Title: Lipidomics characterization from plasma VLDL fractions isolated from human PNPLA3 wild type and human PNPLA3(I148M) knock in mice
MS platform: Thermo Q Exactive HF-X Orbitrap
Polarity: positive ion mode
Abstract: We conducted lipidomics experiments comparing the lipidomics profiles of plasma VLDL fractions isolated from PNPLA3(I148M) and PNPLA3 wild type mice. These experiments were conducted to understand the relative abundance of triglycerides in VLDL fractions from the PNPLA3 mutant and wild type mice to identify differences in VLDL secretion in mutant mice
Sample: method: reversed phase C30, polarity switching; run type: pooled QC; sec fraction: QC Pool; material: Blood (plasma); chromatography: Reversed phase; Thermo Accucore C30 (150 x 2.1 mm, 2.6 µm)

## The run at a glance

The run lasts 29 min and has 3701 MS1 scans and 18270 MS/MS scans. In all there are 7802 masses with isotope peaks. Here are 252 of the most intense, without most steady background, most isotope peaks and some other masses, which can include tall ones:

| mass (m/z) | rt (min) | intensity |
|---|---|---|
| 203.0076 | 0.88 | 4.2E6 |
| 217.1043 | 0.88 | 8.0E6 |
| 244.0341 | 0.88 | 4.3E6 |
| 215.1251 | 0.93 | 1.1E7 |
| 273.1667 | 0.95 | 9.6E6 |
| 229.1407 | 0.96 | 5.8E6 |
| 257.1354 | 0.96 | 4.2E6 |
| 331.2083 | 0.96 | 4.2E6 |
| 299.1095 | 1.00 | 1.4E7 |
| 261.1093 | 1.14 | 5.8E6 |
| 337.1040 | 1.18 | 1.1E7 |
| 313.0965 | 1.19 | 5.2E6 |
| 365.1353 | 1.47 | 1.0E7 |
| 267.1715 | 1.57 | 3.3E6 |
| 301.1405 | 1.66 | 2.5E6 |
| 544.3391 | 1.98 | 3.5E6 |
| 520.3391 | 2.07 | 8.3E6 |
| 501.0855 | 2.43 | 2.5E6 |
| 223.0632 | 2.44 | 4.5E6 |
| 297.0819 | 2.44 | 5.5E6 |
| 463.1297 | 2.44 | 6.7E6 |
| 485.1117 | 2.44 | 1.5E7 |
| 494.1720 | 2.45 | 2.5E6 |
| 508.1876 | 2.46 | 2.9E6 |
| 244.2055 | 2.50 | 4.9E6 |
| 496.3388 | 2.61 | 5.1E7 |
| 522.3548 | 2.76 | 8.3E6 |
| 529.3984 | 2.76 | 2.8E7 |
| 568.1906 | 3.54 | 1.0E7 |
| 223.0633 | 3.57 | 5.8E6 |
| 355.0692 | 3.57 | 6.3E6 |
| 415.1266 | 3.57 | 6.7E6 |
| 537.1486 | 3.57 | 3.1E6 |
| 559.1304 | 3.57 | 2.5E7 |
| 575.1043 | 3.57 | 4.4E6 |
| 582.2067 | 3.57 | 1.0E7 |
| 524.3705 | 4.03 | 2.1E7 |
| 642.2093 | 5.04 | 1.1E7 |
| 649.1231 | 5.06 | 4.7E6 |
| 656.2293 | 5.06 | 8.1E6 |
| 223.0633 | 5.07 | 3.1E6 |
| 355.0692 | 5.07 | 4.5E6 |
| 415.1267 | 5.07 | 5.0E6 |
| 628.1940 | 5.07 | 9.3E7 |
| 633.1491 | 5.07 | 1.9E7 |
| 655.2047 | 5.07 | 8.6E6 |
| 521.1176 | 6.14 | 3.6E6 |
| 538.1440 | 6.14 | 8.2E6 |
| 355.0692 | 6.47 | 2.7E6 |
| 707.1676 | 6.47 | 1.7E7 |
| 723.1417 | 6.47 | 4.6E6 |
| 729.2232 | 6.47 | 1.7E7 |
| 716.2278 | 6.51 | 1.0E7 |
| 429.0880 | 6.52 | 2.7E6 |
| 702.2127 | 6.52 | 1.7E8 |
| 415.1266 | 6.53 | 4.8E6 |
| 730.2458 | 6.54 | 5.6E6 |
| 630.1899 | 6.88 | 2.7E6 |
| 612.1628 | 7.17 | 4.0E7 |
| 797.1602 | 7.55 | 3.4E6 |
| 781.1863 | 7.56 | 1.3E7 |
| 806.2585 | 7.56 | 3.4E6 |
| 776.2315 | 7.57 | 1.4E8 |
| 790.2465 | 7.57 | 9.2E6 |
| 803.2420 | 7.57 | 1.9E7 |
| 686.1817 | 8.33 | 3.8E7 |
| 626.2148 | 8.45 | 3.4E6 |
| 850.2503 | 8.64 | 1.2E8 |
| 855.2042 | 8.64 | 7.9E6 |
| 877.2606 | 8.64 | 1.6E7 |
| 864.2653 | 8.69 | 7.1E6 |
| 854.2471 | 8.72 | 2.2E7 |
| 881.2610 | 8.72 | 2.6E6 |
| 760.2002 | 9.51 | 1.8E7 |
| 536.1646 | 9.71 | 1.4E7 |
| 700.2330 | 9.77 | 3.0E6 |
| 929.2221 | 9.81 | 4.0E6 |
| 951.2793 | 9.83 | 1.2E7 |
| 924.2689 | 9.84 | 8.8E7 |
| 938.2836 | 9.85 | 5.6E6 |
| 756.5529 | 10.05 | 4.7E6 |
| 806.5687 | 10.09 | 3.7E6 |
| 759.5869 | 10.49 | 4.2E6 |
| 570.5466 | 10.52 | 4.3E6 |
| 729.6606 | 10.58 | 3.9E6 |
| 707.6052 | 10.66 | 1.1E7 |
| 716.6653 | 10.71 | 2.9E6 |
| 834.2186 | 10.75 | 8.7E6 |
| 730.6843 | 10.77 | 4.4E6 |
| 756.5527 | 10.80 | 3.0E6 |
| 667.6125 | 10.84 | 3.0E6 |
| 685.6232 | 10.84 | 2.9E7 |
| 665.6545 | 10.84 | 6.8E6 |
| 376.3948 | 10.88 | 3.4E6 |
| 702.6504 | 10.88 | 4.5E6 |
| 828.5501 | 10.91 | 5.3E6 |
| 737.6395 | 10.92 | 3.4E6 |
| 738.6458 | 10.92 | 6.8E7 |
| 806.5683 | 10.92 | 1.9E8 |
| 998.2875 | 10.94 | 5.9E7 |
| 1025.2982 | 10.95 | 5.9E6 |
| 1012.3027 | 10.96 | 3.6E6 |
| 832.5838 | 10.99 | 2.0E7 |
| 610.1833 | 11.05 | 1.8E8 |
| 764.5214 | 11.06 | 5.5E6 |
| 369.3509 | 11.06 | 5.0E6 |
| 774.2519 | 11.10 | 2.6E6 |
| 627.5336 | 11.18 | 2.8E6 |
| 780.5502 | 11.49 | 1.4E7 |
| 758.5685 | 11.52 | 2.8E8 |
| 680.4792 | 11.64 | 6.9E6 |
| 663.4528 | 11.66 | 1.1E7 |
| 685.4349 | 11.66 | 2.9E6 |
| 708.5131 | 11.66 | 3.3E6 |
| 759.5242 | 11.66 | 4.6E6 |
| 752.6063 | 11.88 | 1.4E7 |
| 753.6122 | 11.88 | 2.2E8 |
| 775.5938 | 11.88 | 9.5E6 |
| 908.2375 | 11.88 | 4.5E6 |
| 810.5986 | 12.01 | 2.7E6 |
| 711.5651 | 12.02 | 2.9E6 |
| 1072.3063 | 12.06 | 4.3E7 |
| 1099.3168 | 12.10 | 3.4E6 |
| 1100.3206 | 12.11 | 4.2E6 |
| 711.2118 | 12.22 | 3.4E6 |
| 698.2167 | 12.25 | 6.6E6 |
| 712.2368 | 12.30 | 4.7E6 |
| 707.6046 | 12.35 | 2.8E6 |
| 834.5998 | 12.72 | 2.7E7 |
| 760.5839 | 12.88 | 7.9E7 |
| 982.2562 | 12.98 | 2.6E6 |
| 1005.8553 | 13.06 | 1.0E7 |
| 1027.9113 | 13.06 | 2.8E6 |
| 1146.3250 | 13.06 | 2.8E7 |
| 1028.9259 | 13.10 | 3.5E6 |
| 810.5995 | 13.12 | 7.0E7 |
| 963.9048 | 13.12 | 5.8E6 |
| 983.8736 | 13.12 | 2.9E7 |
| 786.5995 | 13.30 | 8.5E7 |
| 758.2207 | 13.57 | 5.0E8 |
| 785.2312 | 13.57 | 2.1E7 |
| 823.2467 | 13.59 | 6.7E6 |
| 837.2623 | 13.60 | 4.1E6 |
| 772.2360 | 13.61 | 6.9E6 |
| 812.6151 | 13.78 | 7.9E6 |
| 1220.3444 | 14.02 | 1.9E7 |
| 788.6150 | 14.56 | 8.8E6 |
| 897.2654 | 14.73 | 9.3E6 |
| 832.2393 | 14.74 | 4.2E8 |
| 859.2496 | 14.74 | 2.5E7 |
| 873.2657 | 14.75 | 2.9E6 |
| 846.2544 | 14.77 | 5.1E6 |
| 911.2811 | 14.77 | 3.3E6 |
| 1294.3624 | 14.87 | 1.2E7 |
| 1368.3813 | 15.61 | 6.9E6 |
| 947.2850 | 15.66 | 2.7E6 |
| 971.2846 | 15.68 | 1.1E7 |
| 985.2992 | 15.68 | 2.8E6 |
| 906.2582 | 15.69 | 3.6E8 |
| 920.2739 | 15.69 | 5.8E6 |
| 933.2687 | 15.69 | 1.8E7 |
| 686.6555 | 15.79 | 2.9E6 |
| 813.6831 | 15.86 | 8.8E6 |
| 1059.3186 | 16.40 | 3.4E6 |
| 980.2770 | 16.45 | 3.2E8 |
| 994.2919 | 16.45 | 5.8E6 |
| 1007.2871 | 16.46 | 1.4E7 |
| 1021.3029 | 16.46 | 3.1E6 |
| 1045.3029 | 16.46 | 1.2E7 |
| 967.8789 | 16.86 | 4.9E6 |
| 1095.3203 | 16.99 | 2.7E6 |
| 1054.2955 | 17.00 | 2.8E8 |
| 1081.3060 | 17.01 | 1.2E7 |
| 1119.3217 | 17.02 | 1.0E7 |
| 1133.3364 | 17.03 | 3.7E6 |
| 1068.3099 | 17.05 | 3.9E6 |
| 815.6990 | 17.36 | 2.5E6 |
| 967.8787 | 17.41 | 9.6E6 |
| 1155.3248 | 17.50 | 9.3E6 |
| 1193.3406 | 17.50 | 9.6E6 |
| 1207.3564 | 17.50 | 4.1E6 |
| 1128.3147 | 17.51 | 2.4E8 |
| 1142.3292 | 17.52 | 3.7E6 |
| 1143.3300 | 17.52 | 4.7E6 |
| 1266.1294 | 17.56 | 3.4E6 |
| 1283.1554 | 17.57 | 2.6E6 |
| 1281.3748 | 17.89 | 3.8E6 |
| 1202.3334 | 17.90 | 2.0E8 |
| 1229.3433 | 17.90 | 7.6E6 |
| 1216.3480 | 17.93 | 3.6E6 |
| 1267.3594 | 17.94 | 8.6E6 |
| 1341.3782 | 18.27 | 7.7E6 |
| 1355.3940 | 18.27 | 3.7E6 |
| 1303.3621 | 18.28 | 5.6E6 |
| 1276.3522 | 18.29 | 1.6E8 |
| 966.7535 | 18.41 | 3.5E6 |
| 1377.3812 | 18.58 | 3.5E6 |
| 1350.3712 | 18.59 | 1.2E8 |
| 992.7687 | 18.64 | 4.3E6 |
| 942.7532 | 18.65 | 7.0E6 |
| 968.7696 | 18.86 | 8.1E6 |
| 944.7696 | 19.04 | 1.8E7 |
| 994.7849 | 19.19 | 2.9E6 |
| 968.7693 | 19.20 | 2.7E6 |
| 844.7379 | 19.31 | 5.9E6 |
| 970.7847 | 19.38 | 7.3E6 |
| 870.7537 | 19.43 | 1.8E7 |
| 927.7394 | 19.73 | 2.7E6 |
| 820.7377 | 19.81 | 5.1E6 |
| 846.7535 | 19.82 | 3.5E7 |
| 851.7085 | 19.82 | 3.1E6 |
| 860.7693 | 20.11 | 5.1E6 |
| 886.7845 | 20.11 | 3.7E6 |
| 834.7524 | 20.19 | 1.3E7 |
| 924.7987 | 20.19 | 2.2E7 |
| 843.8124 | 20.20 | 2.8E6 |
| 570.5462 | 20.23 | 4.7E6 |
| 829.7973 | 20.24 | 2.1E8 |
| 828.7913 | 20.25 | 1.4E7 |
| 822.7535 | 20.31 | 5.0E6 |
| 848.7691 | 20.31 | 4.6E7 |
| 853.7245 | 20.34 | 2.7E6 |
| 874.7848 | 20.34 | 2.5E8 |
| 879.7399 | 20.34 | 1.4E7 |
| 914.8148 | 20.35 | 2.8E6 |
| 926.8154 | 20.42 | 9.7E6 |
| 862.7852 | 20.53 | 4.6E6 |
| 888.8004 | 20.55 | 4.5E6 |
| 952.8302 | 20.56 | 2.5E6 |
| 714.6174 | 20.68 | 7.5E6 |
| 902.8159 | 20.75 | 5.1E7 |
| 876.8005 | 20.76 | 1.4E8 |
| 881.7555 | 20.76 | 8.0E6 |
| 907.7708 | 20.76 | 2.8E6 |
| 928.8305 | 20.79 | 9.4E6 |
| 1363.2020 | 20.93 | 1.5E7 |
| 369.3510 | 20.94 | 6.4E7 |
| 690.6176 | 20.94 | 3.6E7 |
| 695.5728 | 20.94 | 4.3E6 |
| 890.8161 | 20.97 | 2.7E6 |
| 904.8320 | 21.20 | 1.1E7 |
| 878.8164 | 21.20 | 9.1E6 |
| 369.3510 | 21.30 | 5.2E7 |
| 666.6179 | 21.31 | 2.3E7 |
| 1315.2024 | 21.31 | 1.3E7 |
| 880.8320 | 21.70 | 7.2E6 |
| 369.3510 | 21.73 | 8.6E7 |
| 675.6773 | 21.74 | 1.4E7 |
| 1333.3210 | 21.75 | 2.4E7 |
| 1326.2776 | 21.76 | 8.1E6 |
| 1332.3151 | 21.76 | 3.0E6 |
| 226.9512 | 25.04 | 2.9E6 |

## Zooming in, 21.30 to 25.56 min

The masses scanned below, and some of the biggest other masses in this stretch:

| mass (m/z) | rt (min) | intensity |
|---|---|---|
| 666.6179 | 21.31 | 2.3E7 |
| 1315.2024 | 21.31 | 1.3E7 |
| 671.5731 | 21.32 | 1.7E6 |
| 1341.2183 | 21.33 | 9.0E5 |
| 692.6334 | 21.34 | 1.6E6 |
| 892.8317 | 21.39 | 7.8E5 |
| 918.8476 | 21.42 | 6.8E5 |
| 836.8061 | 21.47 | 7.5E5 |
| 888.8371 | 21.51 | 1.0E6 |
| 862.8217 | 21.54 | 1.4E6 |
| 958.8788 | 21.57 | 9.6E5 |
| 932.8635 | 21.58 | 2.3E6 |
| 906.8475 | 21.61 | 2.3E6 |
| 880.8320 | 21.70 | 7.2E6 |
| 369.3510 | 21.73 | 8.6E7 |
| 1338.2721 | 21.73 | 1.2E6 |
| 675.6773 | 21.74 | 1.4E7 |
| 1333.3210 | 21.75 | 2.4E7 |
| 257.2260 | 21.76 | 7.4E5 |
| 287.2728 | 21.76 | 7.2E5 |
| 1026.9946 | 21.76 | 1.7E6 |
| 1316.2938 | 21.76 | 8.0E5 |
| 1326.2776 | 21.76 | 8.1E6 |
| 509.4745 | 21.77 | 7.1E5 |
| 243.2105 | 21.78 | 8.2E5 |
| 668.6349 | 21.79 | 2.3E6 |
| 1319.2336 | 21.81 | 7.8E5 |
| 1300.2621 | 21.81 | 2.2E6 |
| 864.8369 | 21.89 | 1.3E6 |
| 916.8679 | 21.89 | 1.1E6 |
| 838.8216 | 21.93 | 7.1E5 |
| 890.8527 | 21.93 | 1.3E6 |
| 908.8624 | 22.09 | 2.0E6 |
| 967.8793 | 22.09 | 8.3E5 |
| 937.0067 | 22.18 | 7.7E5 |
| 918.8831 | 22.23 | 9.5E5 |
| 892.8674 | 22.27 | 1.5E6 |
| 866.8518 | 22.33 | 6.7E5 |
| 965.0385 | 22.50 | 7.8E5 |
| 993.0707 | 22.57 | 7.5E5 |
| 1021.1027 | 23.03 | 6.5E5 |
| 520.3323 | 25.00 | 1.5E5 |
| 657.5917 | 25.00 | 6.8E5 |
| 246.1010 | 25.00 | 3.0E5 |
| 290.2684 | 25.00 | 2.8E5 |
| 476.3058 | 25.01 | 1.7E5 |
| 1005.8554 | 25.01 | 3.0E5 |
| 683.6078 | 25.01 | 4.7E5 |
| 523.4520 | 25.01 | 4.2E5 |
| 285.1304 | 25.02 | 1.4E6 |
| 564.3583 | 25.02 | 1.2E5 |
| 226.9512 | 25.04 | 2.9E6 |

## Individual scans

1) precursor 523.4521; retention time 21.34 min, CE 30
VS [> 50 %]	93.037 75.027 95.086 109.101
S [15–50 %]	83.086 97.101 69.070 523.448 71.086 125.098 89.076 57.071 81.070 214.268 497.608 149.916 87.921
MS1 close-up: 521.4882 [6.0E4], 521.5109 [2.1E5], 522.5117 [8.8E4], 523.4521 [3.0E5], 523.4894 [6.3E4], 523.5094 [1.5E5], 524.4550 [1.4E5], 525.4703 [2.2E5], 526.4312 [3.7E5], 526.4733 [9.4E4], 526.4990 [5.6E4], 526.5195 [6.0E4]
Low-mass fragments fit 109.101 C8H13+, 97.101 C7H13+, 95.086 C7H11+, 83.086 C6H11+, 81.070 C6H9+, 71.086 C5H11+, 69.070 C5H9+.

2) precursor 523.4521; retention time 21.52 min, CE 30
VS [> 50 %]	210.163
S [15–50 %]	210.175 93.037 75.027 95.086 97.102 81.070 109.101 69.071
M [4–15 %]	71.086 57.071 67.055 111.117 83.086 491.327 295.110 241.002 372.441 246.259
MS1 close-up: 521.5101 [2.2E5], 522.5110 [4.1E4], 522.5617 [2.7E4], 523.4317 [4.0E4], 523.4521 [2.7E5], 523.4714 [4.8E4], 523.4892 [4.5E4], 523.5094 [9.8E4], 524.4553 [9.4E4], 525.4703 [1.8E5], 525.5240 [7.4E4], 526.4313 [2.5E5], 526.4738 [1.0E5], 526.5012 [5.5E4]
Low-mass fragments fit 111.117 C8H15+, 109.101 C8H13+, 97.102 C7H13+, 95.086 C7H11+, 83.086 C6H11+, 81.070 C6H9+, 71.086 C5H11+, 67.055 C5H7+.

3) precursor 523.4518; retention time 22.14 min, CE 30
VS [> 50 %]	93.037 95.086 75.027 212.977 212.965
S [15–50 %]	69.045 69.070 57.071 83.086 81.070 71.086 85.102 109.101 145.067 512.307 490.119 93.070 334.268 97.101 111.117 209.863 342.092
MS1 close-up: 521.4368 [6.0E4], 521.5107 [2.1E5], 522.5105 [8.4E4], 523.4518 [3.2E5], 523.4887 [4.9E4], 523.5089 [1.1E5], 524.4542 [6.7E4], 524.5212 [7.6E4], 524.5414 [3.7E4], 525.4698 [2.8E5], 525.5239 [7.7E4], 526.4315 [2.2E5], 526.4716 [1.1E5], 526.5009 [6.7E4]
Low-mass fragments fit 111.117 C8H15+, 109.101 C8H13+, 97.101 C7H13+, 95.086 C7H11+, 93.070 C7H9+, 85.102 C6H13+, 83.086 C6H11+, 81.070 C6H9+, 69.070 C5H9+, 69.045 C3H5N2+.

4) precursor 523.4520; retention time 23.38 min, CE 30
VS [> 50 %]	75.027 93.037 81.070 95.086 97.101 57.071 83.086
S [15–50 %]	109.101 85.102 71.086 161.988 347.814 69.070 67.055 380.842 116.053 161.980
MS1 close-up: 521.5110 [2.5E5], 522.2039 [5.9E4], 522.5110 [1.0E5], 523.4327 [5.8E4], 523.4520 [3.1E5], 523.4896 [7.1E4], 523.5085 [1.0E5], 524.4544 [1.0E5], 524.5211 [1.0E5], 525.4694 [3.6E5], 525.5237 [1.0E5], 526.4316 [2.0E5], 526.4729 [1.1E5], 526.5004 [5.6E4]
Low-mass fragments fit 109.101 C8H13+, 97.101 C7H13+, 95.086 C7H11+, 85.102 C6H13+, 83.086 C6H11+, 81.070 C6H9+, 71.086 C5H11+, 69.070 C5H9+.

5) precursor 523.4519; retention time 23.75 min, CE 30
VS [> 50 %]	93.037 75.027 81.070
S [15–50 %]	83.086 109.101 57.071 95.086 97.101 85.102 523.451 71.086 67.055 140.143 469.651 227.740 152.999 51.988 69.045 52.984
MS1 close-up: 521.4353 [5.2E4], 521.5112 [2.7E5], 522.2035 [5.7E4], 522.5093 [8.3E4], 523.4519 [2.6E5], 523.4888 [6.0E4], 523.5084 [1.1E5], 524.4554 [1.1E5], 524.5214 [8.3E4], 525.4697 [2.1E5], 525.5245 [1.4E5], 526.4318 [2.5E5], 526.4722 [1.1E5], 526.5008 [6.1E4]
Low-mass fragments fit 109.101 C8H13+, 97.101 C7H13+, 95.086 C7H11+, 85.102 C6H13+, 83.086 C6H11+, 81.070 C6H9+, 71.086 C5H11+, 67.055 C5H7+.

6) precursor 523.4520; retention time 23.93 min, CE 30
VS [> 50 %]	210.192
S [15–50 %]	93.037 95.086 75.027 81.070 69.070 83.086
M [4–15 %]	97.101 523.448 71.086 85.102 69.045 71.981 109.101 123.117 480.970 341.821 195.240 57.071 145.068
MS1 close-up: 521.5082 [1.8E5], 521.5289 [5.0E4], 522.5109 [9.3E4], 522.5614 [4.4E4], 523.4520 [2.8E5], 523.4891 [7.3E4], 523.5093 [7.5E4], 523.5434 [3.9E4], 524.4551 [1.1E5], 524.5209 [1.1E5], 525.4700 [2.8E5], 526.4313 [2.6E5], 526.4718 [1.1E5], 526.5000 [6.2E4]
Low-mass fragments fit 123.117 C9H15+, 109.101 C8H13+, 97.101 C7H13+, 95.086 C7H11+, 85.102 C6H13+, 83.086 C6H11+, 81.070 C6H9+, 71.086 C5H11+, 69.045 C3H5N2+.

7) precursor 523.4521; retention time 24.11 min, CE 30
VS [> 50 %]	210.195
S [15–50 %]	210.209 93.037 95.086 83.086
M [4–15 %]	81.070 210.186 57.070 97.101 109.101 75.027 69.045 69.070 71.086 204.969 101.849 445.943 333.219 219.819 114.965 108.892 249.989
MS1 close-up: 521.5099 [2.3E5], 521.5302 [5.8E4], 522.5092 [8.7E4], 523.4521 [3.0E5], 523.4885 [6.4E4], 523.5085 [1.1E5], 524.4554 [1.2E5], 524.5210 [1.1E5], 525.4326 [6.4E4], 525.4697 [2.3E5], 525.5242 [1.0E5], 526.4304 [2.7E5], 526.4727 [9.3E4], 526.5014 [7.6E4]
Low-mass fragments fit 109.101 C8H13+, 97.101 C7H13+, 95.086 C7H11+, 83.086 C6H11+, 81.070 C6H9+, 71.086 C5H11+, 69.070 C5H9+, 69.045 C3H5N2+.

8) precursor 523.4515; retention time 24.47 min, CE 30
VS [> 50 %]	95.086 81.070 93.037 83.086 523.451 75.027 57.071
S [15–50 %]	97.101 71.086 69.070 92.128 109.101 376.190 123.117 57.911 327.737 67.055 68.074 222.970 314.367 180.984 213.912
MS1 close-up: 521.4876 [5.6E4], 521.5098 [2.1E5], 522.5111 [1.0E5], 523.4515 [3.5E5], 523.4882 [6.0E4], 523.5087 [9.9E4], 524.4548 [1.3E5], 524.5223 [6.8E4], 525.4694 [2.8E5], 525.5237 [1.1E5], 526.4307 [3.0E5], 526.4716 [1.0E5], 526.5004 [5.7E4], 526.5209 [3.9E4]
Low-mass fragments fit 123.117 C9H15+, 109.101 C8H13+, 97.101 C7H13+, 95.086 C7H11+, 83.086 C6H11+, 81.070 C6H9+, 71.086 C5H11+, 69.070 C5H9+, 67.055 C5H7+.

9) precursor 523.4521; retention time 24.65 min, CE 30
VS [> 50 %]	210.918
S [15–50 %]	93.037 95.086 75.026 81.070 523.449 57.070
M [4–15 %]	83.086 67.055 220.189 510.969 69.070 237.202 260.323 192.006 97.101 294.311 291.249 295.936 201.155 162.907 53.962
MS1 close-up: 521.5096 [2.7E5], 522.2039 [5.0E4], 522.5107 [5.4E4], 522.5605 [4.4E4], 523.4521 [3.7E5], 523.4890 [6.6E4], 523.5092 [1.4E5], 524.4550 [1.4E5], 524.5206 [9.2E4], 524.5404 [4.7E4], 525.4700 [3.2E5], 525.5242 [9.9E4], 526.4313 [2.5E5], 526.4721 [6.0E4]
Low-mass fragments fit 97.101 C7H13+, 95.086 C7H11+, 83.086 C6H11+, 81.070 C6H9+, 69.070 C5H9+, 57.070 C4H9+.

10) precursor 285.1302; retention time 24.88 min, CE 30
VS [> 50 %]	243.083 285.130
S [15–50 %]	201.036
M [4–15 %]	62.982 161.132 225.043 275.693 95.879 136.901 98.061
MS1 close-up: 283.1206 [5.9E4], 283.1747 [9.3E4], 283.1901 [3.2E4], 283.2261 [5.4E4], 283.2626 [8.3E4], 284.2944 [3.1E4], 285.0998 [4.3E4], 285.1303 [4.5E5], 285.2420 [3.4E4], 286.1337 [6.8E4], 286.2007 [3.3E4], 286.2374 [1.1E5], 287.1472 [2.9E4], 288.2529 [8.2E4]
Losses from the precursor: C3H6 to 243.083.

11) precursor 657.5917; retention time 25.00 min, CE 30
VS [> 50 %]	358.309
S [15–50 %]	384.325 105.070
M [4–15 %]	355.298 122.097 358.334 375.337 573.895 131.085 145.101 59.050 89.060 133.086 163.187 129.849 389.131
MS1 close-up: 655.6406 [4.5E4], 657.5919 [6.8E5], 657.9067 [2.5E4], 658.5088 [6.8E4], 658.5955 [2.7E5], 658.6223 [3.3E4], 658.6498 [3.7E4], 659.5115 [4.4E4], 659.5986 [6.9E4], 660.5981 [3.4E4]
Tentative composition C42H77N2O3+.

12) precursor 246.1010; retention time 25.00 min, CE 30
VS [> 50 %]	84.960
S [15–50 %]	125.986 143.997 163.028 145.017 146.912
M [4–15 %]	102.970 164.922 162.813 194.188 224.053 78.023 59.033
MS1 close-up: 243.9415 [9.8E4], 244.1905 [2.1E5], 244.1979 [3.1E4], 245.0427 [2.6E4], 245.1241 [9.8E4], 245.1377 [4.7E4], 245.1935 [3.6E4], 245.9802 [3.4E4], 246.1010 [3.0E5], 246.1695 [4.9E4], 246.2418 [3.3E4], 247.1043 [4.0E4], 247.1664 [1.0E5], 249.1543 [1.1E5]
Probably not a sample metabolite as such: calcium adduct ion, CaC9H20NO4+. Confidence 0.85.

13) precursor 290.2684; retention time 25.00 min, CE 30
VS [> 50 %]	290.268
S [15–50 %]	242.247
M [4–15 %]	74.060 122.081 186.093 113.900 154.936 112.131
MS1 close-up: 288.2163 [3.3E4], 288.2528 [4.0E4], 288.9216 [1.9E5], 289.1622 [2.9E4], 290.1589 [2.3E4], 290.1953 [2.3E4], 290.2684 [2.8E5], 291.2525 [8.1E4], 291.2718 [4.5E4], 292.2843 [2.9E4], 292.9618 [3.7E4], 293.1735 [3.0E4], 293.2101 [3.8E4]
Tentative composition C16H36NO3+. Confidence 0.73.
Fragment ions: 74.060: C3H8NO+ | 122.081: C4H12NO3+ (loss of C12H24) | 242.247: C15H32NO+ (loss of CH4O2) | 290.268: C16H36NO3+ (precursor)

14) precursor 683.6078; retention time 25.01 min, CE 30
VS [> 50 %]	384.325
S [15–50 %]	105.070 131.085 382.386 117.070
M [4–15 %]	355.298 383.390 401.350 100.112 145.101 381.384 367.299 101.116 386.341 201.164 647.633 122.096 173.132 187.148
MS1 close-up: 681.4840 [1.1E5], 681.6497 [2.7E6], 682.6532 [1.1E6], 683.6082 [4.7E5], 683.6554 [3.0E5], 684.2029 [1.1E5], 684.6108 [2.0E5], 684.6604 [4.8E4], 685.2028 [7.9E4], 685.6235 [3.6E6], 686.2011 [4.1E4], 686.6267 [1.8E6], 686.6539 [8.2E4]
Low-mass fragments fit 131.085 C10H11+, 117.070 C9H9+, 105.070 C8H9+, 100.112 C6H14N+.

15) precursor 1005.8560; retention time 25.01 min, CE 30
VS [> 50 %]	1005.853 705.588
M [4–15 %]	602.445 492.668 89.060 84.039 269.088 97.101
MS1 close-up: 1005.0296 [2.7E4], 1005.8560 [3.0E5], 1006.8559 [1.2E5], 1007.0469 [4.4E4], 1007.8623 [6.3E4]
Low-mass fragments fit 97.101 C7H13+, 89.060 C4H9O2+.

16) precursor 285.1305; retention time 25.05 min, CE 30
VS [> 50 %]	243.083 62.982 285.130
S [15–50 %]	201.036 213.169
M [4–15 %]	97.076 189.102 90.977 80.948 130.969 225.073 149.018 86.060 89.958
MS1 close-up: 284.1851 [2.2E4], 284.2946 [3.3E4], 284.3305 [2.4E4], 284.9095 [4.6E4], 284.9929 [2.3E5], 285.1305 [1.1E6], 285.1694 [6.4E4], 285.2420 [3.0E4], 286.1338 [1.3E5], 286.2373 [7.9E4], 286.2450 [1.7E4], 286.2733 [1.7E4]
Losses from the precursor: C3H6 to 243.083. Low-mass fragments fit 97.076 C5H9N2+.

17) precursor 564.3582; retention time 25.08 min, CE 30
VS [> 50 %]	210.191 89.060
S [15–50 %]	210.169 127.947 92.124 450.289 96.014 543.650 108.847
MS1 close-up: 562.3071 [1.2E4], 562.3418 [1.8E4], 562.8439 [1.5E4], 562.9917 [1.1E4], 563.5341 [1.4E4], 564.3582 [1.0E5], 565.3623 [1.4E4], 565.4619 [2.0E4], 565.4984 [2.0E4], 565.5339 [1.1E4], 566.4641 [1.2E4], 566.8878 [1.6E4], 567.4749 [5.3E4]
Tentative composition C24H54NO13+. Much of the strong signal is not assigned to this ion.

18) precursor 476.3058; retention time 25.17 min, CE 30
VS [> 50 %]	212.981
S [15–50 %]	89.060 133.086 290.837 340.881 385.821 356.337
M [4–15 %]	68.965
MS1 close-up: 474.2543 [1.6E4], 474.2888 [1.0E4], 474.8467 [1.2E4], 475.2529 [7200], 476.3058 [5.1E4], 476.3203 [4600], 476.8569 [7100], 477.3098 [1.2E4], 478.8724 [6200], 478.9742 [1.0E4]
Tentative composition C20H46NO11+. Much of the strong signal is not assigned to this ion.

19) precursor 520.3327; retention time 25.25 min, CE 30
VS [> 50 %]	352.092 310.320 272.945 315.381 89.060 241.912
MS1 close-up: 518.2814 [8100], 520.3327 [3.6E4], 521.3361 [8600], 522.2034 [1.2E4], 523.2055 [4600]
Tentative composition C22H50NO12+. Much of the strong signal is not assigned to this ion.

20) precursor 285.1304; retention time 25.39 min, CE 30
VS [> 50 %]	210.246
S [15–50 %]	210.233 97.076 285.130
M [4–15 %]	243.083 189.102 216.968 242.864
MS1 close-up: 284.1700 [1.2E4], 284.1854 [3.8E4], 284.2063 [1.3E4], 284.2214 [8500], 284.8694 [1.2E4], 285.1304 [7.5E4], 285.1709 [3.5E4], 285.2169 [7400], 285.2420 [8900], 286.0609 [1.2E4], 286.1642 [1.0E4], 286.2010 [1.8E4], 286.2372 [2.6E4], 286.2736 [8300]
Low-mass fragments fit 97.076 C5H9N2+. The spectrum may be mixed.

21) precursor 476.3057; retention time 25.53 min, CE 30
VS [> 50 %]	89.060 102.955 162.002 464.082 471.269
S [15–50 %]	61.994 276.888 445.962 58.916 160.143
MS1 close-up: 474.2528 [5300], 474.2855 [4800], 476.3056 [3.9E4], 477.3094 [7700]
[M+NH4]+ of C20H42O11; best candidate, uncertain: decaethylene glycol, OCCOCCOCCOCCOCCOCCOCCOCCOCCOCCO. Much of the strong signal is not assigned to this ion.

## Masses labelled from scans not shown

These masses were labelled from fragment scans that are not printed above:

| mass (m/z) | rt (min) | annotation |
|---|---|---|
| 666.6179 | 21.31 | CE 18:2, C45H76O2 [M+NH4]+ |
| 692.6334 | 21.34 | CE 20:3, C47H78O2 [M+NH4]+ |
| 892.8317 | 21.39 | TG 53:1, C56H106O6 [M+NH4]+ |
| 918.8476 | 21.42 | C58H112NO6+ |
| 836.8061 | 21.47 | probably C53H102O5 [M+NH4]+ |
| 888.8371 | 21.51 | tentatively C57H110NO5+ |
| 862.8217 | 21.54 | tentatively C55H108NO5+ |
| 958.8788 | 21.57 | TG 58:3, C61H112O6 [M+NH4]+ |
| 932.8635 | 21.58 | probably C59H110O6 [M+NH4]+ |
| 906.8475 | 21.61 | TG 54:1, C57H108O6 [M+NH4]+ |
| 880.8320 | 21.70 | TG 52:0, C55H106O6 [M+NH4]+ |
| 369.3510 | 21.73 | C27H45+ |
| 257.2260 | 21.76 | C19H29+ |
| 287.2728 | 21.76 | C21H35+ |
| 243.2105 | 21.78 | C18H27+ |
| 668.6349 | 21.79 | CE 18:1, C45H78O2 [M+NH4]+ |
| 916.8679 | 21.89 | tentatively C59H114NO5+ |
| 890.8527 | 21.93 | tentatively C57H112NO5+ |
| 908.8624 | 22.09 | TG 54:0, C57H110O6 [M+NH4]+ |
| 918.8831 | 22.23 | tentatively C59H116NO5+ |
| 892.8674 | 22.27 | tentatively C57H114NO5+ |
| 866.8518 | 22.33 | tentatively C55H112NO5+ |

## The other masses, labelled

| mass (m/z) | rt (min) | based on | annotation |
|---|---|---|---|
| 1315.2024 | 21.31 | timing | probably [2M+NH4]+ of the molecule that gives 666.6179 (CE 18:2) |
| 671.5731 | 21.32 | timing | probably [M+Na]+ of the molecule that gives 666.6179 (CE 18:2) |
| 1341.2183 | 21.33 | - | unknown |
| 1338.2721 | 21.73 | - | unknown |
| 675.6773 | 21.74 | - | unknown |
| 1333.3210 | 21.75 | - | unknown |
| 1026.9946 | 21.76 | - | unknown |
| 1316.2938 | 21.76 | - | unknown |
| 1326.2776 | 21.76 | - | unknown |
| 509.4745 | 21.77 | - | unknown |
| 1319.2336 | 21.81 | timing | probably [2M+NH4]+ of the molecule that gives 668.6349 (CE 18:1) |
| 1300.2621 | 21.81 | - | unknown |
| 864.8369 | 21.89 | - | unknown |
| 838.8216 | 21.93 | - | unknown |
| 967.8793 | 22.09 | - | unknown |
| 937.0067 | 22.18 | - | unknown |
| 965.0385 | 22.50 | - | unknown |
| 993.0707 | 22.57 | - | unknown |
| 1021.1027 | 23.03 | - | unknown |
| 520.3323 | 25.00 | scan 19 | tentatively C22H50NO12+ (the spectrum may be mixed) |
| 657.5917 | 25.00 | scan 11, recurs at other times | tentatively C42H77N2O3+ (perhaps background, or a peak's tail) |
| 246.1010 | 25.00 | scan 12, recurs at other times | probably a calcium adduct ion (perhaps background, or a peak's tail) |
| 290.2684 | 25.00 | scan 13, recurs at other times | tentatively C16H36NO3+ (perhaps background, or a peak's tail) |
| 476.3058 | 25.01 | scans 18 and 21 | tentatively decaethylene glycol, C20H42O11 [M+NH4]+ (the spectrum may be mixed), usually a lab contaminant |
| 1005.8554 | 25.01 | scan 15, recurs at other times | unknown (perhaps background, or a peak's tail) |
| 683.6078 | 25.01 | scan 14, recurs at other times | unknown (perhaps background, or a peak's tail) |
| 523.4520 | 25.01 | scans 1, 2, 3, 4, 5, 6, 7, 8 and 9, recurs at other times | unknown (perhaps background, or a peak's tail) |
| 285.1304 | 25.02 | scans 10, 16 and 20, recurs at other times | unknown (perhaps background, or a peak's tail) |
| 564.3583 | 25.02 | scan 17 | tentatively C24H54NO13+ (the spectrum may be mixed) |
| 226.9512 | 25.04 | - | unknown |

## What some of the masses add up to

- At 21.31 min, 3 masses probably come from one molecule, CE 18:2 (C45H76O2): 666.6179 [M+NH4]+, 671.5731 [M+Na]+ and 1315.2024 [2M+NH4]+.
- At 21.79 min, 2 masses probably come from one molecule, CE 18:1 (C45H78O2): 668.6349 [M+NH4]+ and 1319.2336 [2M+NH4]+.